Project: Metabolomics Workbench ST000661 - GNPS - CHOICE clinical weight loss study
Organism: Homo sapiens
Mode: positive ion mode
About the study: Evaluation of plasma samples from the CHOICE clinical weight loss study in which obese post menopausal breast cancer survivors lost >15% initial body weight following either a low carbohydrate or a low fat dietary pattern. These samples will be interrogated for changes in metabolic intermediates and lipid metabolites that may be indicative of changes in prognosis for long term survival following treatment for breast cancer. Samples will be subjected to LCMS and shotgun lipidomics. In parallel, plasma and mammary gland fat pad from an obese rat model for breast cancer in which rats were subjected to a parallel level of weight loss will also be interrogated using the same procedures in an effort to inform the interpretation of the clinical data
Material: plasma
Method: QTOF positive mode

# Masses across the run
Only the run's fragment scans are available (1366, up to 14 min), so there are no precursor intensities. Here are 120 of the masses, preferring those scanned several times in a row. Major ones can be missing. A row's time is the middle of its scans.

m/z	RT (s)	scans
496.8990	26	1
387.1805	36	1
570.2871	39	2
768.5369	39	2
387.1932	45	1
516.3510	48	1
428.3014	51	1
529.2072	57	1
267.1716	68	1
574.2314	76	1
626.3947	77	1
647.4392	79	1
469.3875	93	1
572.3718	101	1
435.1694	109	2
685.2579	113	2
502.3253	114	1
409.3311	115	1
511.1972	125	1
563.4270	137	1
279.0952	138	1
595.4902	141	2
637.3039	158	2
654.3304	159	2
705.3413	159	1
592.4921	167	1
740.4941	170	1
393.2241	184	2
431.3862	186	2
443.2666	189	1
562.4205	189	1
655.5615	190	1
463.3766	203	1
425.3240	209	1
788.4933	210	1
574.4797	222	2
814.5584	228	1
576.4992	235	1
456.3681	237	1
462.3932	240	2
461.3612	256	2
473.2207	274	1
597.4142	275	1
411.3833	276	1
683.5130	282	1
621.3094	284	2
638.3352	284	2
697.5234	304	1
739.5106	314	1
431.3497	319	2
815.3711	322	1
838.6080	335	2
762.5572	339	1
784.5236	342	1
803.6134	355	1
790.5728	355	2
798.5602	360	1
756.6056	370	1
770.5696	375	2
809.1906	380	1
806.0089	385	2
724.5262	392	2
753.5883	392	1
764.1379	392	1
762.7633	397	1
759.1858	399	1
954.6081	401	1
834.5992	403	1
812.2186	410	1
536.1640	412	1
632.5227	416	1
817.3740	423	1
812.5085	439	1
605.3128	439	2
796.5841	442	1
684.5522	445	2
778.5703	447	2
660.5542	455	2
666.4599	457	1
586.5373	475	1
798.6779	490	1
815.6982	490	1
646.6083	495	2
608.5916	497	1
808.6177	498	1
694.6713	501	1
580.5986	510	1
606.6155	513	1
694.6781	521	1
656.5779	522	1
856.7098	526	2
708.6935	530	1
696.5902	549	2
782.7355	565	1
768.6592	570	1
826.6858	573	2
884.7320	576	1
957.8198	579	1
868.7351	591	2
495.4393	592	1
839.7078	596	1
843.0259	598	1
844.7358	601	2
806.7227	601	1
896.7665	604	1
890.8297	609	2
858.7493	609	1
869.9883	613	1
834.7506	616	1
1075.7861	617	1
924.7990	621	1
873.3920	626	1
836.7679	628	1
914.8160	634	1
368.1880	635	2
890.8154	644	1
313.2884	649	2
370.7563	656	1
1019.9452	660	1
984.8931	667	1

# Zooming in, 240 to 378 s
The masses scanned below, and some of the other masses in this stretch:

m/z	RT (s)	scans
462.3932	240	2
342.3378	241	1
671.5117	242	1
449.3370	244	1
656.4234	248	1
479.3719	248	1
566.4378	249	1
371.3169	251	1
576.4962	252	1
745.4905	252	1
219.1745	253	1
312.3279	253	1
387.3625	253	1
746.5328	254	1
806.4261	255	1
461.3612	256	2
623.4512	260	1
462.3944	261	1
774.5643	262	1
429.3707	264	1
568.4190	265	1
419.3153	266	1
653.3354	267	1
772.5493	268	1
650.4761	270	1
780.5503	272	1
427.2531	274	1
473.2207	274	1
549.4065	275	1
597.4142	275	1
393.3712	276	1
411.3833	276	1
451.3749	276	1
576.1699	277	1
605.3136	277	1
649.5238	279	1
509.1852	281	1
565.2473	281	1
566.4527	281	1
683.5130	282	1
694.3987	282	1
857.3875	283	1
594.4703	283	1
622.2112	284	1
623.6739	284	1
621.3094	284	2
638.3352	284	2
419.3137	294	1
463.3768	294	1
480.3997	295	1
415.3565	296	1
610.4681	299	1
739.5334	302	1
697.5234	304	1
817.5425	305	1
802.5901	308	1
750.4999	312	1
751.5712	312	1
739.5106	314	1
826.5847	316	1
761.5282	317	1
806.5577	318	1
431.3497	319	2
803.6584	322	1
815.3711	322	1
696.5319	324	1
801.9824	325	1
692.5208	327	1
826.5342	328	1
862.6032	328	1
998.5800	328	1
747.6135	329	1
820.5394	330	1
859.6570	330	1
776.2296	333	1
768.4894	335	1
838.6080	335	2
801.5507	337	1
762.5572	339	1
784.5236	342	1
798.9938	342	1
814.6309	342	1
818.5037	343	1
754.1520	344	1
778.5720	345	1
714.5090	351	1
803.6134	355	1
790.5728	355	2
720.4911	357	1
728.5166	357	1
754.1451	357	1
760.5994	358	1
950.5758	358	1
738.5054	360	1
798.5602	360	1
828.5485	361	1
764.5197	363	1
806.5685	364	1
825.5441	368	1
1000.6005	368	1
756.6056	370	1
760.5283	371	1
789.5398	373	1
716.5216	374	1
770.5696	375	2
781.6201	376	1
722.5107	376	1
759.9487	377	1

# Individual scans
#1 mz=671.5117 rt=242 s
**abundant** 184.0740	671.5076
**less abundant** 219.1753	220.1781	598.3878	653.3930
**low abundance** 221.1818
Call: Fragments are those of a sphingomyelin. Mass fits SM 32:3;O2, C37H71N2O6P, as [M+H]+. Sum composition; the individual chains are not resolved.
Annotated peaks: 184.0740: C5H15NO4P+; 219.1753: C15H23O+; 671.5076: C37H72N2O6P+ (precursor)

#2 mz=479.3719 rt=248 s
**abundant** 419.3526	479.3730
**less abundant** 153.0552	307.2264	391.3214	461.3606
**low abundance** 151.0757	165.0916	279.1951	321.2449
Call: Likely formula C29H50O5 ([M+H]+, ion C29H51O5+).
Annotated peaks: 151.0757: C9H11O2+; 153.0552: C8H9O3+; 165.0916: C10H13O2+; 279.1951: C17H27O3+; 307.2264: C19H31O3+; 391.3214: C25H43O3+; 419.3526: C27H47O3+; 461.3606: C29H49O4+; 479.3730: C29H51O5+ (precursor)

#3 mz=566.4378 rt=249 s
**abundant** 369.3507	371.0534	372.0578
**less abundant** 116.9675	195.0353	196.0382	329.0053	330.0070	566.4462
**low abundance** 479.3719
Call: Tentative composition C33H60NO6+. This scan alone may not settle the call. Some main peaks are unassigned, so the spectrum may be mixed.

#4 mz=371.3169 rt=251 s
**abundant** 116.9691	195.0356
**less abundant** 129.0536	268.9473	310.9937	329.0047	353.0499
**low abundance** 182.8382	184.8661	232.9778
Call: Tentative composition C22H43O4+. This scan alone may not settle the call. Some main peaks are unassigned, so the spectrum may be mixed.

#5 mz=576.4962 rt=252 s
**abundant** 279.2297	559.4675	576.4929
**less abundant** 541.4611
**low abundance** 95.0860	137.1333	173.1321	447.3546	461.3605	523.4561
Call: Precursor loses H2O + NH3 to 541.4611. By mass alone: 173.1321 C13H17+, 137.1333 C10H17+, 95.0860 C7H11+.

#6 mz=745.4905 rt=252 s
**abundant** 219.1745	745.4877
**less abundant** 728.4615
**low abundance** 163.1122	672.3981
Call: [M+NH4]+ of C44H61N3O6; best candidate, uncertain: CC(C)(C)c1cc(Cn2c(=O)n(Cc3cc(C(C)(C)C)c(O)c(C(C)(C)C)c3)c(=O)n(Cc3cc(C(C)(C)C)c(O)c(C(C)(C)C)c3)c2=O)ccc1O. Likely class: Benzene and substituted derivatives.
Annotated peaks: 163.1122: C11H15O+; 219.1745: C15H23O+; 728.4615: C44H62N3O6+; 745.4877: C44H65N4O6+ (precursor)
Chance of each structure for C44H61N3O6 [M+NH4]+: CC(C)(C)c1cc(Cn2c(=O)n(Cc3cc(C(C)(C)C)c(O)c(C(C)(C)C)c3)c(=O)n(Cc3cc(C(C)(C)C)c(O)c(C(C)(C)C)c3)c2=O)ccc1O 0.67; not listed 0.33

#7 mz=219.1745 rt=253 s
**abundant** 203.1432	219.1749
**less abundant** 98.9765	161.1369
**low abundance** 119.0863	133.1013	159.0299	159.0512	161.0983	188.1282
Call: Ion formula C15H23O+; adduct and structure open. This scan alone may not settle the call.

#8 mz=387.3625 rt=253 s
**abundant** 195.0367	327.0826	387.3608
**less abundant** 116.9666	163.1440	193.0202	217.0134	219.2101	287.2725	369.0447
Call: By mass alone: 163.1440 C7H19N2O2+.

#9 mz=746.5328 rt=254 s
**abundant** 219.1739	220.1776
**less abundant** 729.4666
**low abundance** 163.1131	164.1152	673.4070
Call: Tentative composition C47H72NO6+.
Annotated peaks: 219.1739: C15H23O+

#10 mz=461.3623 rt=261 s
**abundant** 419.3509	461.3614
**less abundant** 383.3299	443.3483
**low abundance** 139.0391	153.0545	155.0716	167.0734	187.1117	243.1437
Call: Ion formula C29H49O4+; adduct and structure open. This scan alone may not settle the call.
Annotated peaks: 139.0391: C7H7O3+; 153.0545: C8H9O3+; 383.3299: C27H43O+; 419.3509: C27H47O3+; 461.3614: C29H49O4+ (precursor)

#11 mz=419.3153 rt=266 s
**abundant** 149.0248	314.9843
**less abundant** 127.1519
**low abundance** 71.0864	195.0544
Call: Likely formula C26H42O4 ([M+H]+, ion C26H43O4+).

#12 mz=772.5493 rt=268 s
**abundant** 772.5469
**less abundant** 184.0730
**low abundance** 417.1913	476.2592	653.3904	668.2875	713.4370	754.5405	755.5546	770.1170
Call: Tentatively the lipid PC 34:3;O (C42H78NO9P, [M+H]+). This scan alone may not settle the call.
Annotated peaks: 184.0730: C5H15NO4P+; 754.5405: C42H77NO8P+; 772.5469: C42H79NO9P+ (precursor)

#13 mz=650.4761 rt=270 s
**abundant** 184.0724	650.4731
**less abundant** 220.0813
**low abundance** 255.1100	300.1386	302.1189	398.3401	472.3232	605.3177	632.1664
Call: [M+H]+ of PC 26:0, C34H68NO8P (rule-based lipid annotation).
Annotated peaks: 255.1100: C12H17NO5+•; 650.4731: C34H69NO8P+ (precursor)

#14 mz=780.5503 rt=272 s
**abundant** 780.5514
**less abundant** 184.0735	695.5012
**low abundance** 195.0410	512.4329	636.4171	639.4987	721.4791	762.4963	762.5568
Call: Likely formula C44H78NO8P ([M+H]+, ion C44H79NO8P+). Likely class: Glycerophospholipids.
Annotated peaks: 184.0735: C5H15NO4P+; 195.0410: C6H12O5P+; 512.4329: C30H58NO5+; 636.4171: C36H61O7P+•; 695.5012: C40H72O7P+; 721.4791: C41H70O8P+; 780.5514: C44H79NO8P+ (precursor)

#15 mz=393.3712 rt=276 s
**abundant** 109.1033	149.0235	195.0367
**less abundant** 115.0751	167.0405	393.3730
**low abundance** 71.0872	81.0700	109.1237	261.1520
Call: By mass alone: 81.0700 C6H9+.

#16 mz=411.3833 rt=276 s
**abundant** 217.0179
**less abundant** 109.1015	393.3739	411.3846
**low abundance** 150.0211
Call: Tentative composition C26H51O3+. Some main peaks are unassigned, so the spectrum may be mixed.

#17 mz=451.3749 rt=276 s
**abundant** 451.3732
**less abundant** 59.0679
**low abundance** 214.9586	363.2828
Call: Tentative composition C26H52NaO4+. Another ion of the same compound would help confirm this.

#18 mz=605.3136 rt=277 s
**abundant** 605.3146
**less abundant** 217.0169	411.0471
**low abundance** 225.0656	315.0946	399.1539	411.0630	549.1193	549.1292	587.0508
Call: [M+H]+ of C33H50O6P2; best candidate, uncertain: Bis (2,4-di-tert-butylphenyl) pentaerythritol diphosphite, CC(C)(C)c1ccc(OP2OCC3(CO2)COP(Oc2ccc(C(C)(C)C)cc2C(C)(C)C)OC3)c(C(C)(C)C)c1.

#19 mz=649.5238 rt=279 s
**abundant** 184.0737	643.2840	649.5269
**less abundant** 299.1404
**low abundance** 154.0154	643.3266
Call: Tentative composition C35H74N2O6P+. This scan alone may not settle the call.

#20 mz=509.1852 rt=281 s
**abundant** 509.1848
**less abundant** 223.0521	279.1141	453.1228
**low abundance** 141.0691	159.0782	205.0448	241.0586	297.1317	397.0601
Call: Reads as metal adduct ion.

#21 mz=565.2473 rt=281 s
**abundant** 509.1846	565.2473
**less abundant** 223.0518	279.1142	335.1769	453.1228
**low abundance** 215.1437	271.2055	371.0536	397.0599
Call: Tentative composition C29H43O7P2+.
Annotated peaks: 215.1437: C15H19O+; 223.0518: C11H12O3P+; 271.2055: C19H27O+; 279.1142: C15H20O3P+; 335.1769: C19H28O3P+; 397.0599: C17H19O7P2+; 453.1228: C21H27O7P2+; 509.1846: C25H35O7P2+; 565.2473: C29H43O7P2+ (precursor)

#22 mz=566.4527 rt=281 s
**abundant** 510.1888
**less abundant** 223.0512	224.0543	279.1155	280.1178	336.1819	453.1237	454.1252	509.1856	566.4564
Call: Tentative composition C30H65NO6P+.

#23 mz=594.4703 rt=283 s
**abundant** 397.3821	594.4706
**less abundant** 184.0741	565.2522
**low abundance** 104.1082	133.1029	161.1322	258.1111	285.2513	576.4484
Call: Likely Daucosterol, CCC(CCC(C)C1CCC2C3CC=C4CC(OC5OC(CO)C(O)C(O)C5O)CCC4(C)C3CCC12C)C(C)C or a close isomer (C35H60O6, [M+NH4]+).
Annotated peaks: 161.1322: C12H17+; 397.3821: C29H49+; 594.4706: C35H64NO6+ (precursor)
Chance of each structure for C35H60O6 [M+NH4]+: Daucosterol, CCC(CCC(C)C1CCC2C3CC=C4CC(OC5OC(CO)C(O)C(O)C5O)CCC4(C)C3CCC12C)C(C)C 0.45; not listed 0.55

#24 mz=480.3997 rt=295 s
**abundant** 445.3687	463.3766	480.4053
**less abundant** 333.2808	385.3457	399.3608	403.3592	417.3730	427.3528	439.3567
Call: Likely formula C29H50O4 ([M+NH4]+, ion C29H54NO4+).
Annotated peaks: 333.2808: C22H37O2+; 385.3457: C27H45O+; 399.3608: C28H47O+; 403.3592: C27H47O2+; 417.3730: C28H49O2+; 445.3687: C29H49O3+; 463.3766: C29H51O4+; 480.4053: C29H54NO4+ (precursor)
Chance of each structure for C29H50O4 [M+NH4]+: CC1=C(CCC(C)(O)CCCC(C)CCCC(C)CCCC(C)C)C(=O)C2(C)OC2(C)C1=O 0.16; Alpha-Tocospiro A, CC(=O)C1(O)C(C)=C(C)C(=O)C12CCC(C)(CCCC(C)CCCC(C)CCCC(C)C)O2 0.15; CC1=C(C)C(=O)C2(CCC(C)(O)CCCC(C)CCCC(C)CCCC(C)C)OC2(C)C1=O 0.10; CC1=C2CCC(C)(CCCC(C)CCCC(C)CCCC(C)C)OC23OC3(C)C(C)(O)C1=O 0.07; CC(=O)C12OC(C)(CCCC(C)CCCC(C)CCCC(C)C)CCC1(O)C(=O)C(C)=C2C 0.05; not listed 0.47

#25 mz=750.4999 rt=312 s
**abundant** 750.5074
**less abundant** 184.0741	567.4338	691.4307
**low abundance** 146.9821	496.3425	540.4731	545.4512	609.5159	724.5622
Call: Likely formula C40H74NO8P ([M+Na]+, ion C40H74NNaO8P+). Likely class: Glycerophospholipids.
Annotated peaks: 146.9821: C2H5NaO4P+; 540.4731: C34H63NNaO2+; 691.4307: C37H65NaO8P+; 750.5074: C40H74NNaO8P+ (precursor)

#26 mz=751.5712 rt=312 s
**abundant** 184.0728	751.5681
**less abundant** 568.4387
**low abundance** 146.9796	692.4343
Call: Tentative formulas, best first: C41H81N2NaO6P+, score 0.16.

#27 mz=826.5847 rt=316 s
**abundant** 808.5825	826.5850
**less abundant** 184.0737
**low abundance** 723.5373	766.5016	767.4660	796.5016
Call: Tentative composition C46H83NO9P+. The selected precursor is its M+2 isotope peak.

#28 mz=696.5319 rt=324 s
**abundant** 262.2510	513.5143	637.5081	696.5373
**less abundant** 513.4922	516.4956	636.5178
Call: Tentative composition C37H77NO8P+. The selected precursor is its M+2 isotope peak.

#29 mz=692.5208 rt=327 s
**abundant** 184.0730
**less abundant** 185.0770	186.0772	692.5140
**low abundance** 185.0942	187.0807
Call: Fragments are those of a phosphatidylcholine. Mass fits PC 29:0, C37H74NO8P, as [M+H]+. Only the total of carbons and double bonds is known.
Annotated peaks: 184.0730: C5H15NO4P+; 185.0942: C6H18O4P+

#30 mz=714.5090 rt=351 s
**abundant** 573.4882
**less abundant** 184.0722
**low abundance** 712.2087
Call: Ion formula C39H73NO8P+; adduct and structure open. Likely class: Glycerophospholipids.
Annotated peaks: 573.4882: C37H65O4+

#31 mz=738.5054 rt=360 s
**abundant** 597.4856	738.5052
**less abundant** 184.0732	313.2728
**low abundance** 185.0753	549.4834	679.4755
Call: Ion formula C41H73NO8P+; adduct and structure open.

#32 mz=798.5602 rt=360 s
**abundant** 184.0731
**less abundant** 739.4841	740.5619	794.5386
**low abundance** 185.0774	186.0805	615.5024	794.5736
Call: Likely formula C44H80NO9P ([M+H]+, ion C44H81NO9P+). Likely class: Glycerophospholipids.
Annotated peaks: 184.0731: C5H15NO4P+; 740.5619: C42H79NO7P+

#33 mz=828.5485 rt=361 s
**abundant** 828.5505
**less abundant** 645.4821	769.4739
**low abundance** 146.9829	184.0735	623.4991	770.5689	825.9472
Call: Ion formula C46H80NNaO8P+; adduct and structure open. Likely class: Glycerophospholipids.

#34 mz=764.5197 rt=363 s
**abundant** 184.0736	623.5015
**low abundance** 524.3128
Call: Formula only (level 4): ion C43H75NO8P+; adduct uncertain.
Annotated peaks: 184.0736: C5H15NO4P+

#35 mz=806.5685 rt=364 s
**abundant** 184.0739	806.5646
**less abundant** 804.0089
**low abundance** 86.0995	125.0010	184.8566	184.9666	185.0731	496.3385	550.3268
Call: phosphatidylcholine; PC 38:6; C46H80NO8P; [M+H]+.
Annotated peaks: 184.0739: C5H15NO4P+; 496.3385: C24H51NO7P+; 806.5646: C46H81NO8P+ (precursor)

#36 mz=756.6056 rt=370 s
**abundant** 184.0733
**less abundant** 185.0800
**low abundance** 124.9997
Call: Tentatively the lipid SM 38:3;O2 (C43H83N2O6P, [M+H]+). The selected precursor is its M+1 isotope peak.

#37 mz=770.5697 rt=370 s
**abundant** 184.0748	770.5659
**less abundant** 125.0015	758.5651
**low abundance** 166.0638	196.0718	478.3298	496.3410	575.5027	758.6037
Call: Level 4: C43H81NO8P+.
Annotated peaks: 166.0638: C5H13NO3P+; 770.5659: C43H81NO8P+ (precursor)

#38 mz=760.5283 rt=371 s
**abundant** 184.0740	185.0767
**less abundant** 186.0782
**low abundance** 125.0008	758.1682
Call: Level 3: PC O-36:8 | C44H74NO7P | [M+H]+.
Annotated peaks: 125.0008: C2H6O4P+; 184.0740: C5H15NO4P+

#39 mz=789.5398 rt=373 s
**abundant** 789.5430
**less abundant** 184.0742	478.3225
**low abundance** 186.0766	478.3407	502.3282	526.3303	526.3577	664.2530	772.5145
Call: Tentative composition C41H78N2O10P+. This scan alone may not settle the call.
Annotated peaks: 184.0742: C5H15NO4P+; 478.3225: C28H47O4P+•; 502.3282: C26H49NO6P+; 526.3303: C28H49NO6P+; 772.5145: C41H75NO10P+; 789.5430: C41H78N2O10P+ (precursor)

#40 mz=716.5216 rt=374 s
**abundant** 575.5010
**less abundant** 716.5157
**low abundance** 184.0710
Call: Ion formula C39H75NO8P+; adduct and structure open. Likely class: Glycerophospholipids.
Annotated peaks: 575.5010: C37H67O4+; 716.5157: C39H75NO8P+ (precursor)

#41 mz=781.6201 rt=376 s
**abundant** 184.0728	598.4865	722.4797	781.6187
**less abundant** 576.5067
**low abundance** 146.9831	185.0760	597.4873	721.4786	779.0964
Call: [M+H]+ of SM 40:4;O2, C45H85N2O6P.
Annotated peaks: 184.0728: C5H15NO4P+; 781.6187: C45H86N2O6P+ (precursor)

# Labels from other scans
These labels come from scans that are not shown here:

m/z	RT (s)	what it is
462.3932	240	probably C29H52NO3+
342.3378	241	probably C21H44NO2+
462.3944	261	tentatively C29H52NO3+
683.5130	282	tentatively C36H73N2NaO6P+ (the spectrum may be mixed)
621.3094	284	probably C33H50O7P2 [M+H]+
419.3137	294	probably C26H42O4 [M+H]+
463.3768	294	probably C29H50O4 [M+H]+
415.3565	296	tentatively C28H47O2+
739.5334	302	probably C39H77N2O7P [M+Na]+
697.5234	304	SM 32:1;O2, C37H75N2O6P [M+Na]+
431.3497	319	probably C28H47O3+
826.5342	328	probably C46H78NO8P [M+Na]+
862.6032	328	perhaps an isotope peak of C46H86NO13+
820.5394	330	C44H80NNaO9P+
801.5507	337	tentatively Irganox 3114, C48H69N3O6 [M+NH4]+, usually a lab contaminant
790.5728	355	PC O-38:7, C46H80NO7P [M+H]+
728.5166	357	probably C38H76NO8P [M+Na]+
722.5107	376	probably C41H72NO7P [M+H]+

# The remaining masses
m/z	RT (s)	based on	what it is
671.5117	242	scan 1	SM 32:3;O2, C37H71N2O6P [M+H]+
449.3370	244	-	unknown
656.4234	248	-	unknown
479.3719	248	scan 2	probably C29H50O5 [M+H]+
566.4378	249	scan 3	tentatively C33H60NO6+ (the spectrum may be mixed)
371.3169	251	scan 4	tentatively C22H43O4+ (the spectrum may be mixed)
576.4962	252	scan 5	unknown
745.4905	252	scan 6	tentatively CC(C)(C)c1cc(Cn2c(=O)n(Cc3cc(C(C)(C)C)c(O)c(C(C)(C)C)c3)c(=O)n(Cc3cc(C(C)(C)C)c(O)c(C(C)(C)C)c3)c2=O)ccc1O, C44H61N3O6 [M+NH4]+, usually a lab contaminant
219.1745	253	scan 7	probably C15H23O+
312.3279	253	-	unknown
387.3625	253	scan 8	unknown
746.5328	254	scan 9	tentatively C47H72NO6+
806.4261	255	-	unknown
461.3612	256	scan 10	probably C29H49O4+
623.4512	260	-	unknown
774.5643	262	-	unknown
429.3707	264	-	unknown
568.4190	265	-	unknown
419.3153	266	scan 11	probably C26H42O4 [M+H]+
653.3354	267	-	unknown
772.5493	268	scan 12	tentatively PC 34:3;O, C42H78NO9P [M+H]+
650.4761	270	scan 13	PC 26:0, C34H68NO8P [M+H]+
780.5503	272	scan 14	probably C44H78NO8P [M+H]+
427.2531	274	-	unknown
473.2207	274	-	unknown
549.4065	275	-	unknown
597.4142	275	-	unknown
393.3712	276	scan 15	unknown
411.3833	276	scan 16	tentatively C26H51O3+ (the spectrum may be mixed)
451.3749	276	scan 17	tentatively C26H52NaO4+
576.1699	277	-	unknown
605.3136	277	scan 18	tentatively Bis (2,4-di-tert-butylphenyl) pentaerythritol diphosphite, C33H50O6P2 [M+H]+, usually a lab contaminant
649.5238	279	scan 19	tentatively C35H74N2O6P+
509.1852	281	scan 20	probably a metal adduct ion
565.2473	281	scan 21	tentatively C29H43O7P2+
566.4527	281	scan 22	tentatively C30H65NO6P+
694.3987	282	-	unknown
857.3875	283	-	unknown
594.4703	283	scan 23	likely Daucosterol or an isomer, C35H60O6 [M+NH4]+
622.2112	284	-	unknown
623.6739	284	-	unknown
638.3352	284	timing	probably [M+NH4]+ of the molecule that gives 621.3094 (C33H50O7P2)
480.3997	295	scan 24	probably C29H50O4 [M+NH4]+
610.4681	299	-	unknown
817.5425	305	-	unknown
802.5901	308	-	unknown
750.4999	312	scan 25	probably C40H74NO8P [M+Na]+
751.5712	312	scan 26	unknown
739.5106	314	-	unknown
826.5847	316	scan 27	perhaps an isotope peak of C46H83NO9P+
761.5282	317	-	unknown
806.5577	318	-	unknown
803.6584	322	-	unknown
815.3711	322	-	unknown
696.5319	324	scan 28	perhaps an isotope peak of C37H77NO8P+
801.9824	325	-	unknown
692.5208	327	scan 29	PC 29:0, C37H74NO8P [M+H]+
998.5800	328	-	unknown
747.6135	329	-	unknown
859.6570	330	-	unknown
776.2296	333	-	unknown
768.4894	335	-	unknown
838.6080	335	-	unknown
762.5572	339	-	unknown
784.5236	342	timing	probably [M+H]+ of the molecule that gives 801.5507 (tentatively Irganox 3114), usually a lab contaminant
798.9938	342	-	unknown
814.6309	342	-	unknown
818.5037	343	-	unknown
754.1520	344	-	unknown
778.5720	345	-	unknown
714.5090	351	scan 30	C39H73NO8P+
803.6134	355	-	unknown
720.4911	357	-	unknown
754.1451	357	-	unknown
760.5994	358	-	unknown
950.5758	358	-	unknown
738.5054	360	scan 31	probably C41H73NO8P+
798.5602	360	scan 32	probably C44H80NO9P [M+H]+
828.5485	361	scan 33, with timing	probably [M+Na]+ of the molecule that gives 806.5685 (PC 38:6)
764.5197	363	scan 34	C43H75NO8P+
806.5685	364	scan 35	PC 38:6, C46H80NO8P [M+H]+
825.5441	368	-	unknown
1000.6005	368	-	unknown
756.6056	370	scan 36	perhaps an isotope peak of C43H84N2O6P+
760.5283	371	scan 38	PC O-36:8, C44H74NO7P [M+H]+
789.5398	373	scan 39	tentatively C41H78N2O10P+
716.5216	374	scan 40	C39H75NO8P+
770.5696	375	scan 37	C43H81NO8P+
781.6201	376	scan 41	SM 40:4;O2, C45H85N2O6P [M+H]+
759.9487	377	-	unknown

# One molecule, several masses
- At 284 s, 2 masses probably come from one molecule, C33H50O7P2: 621.3094 [M+H]+ and 638.3352 [M+NH4]+.
- At 337 s, 2 masses probably come from one molecule, tentatively Irganox 3114 (C48H69N3O6), usually a lab contaminant: 801.5507 [M+NH4]+ and 784.5236 [M+H]+.
- At 364 s, 2 masses probably come from one molecule, PC 38:6 (C46H80NO8P): 806.5685 [M+H]+ and 828.5485 [M+Na]+.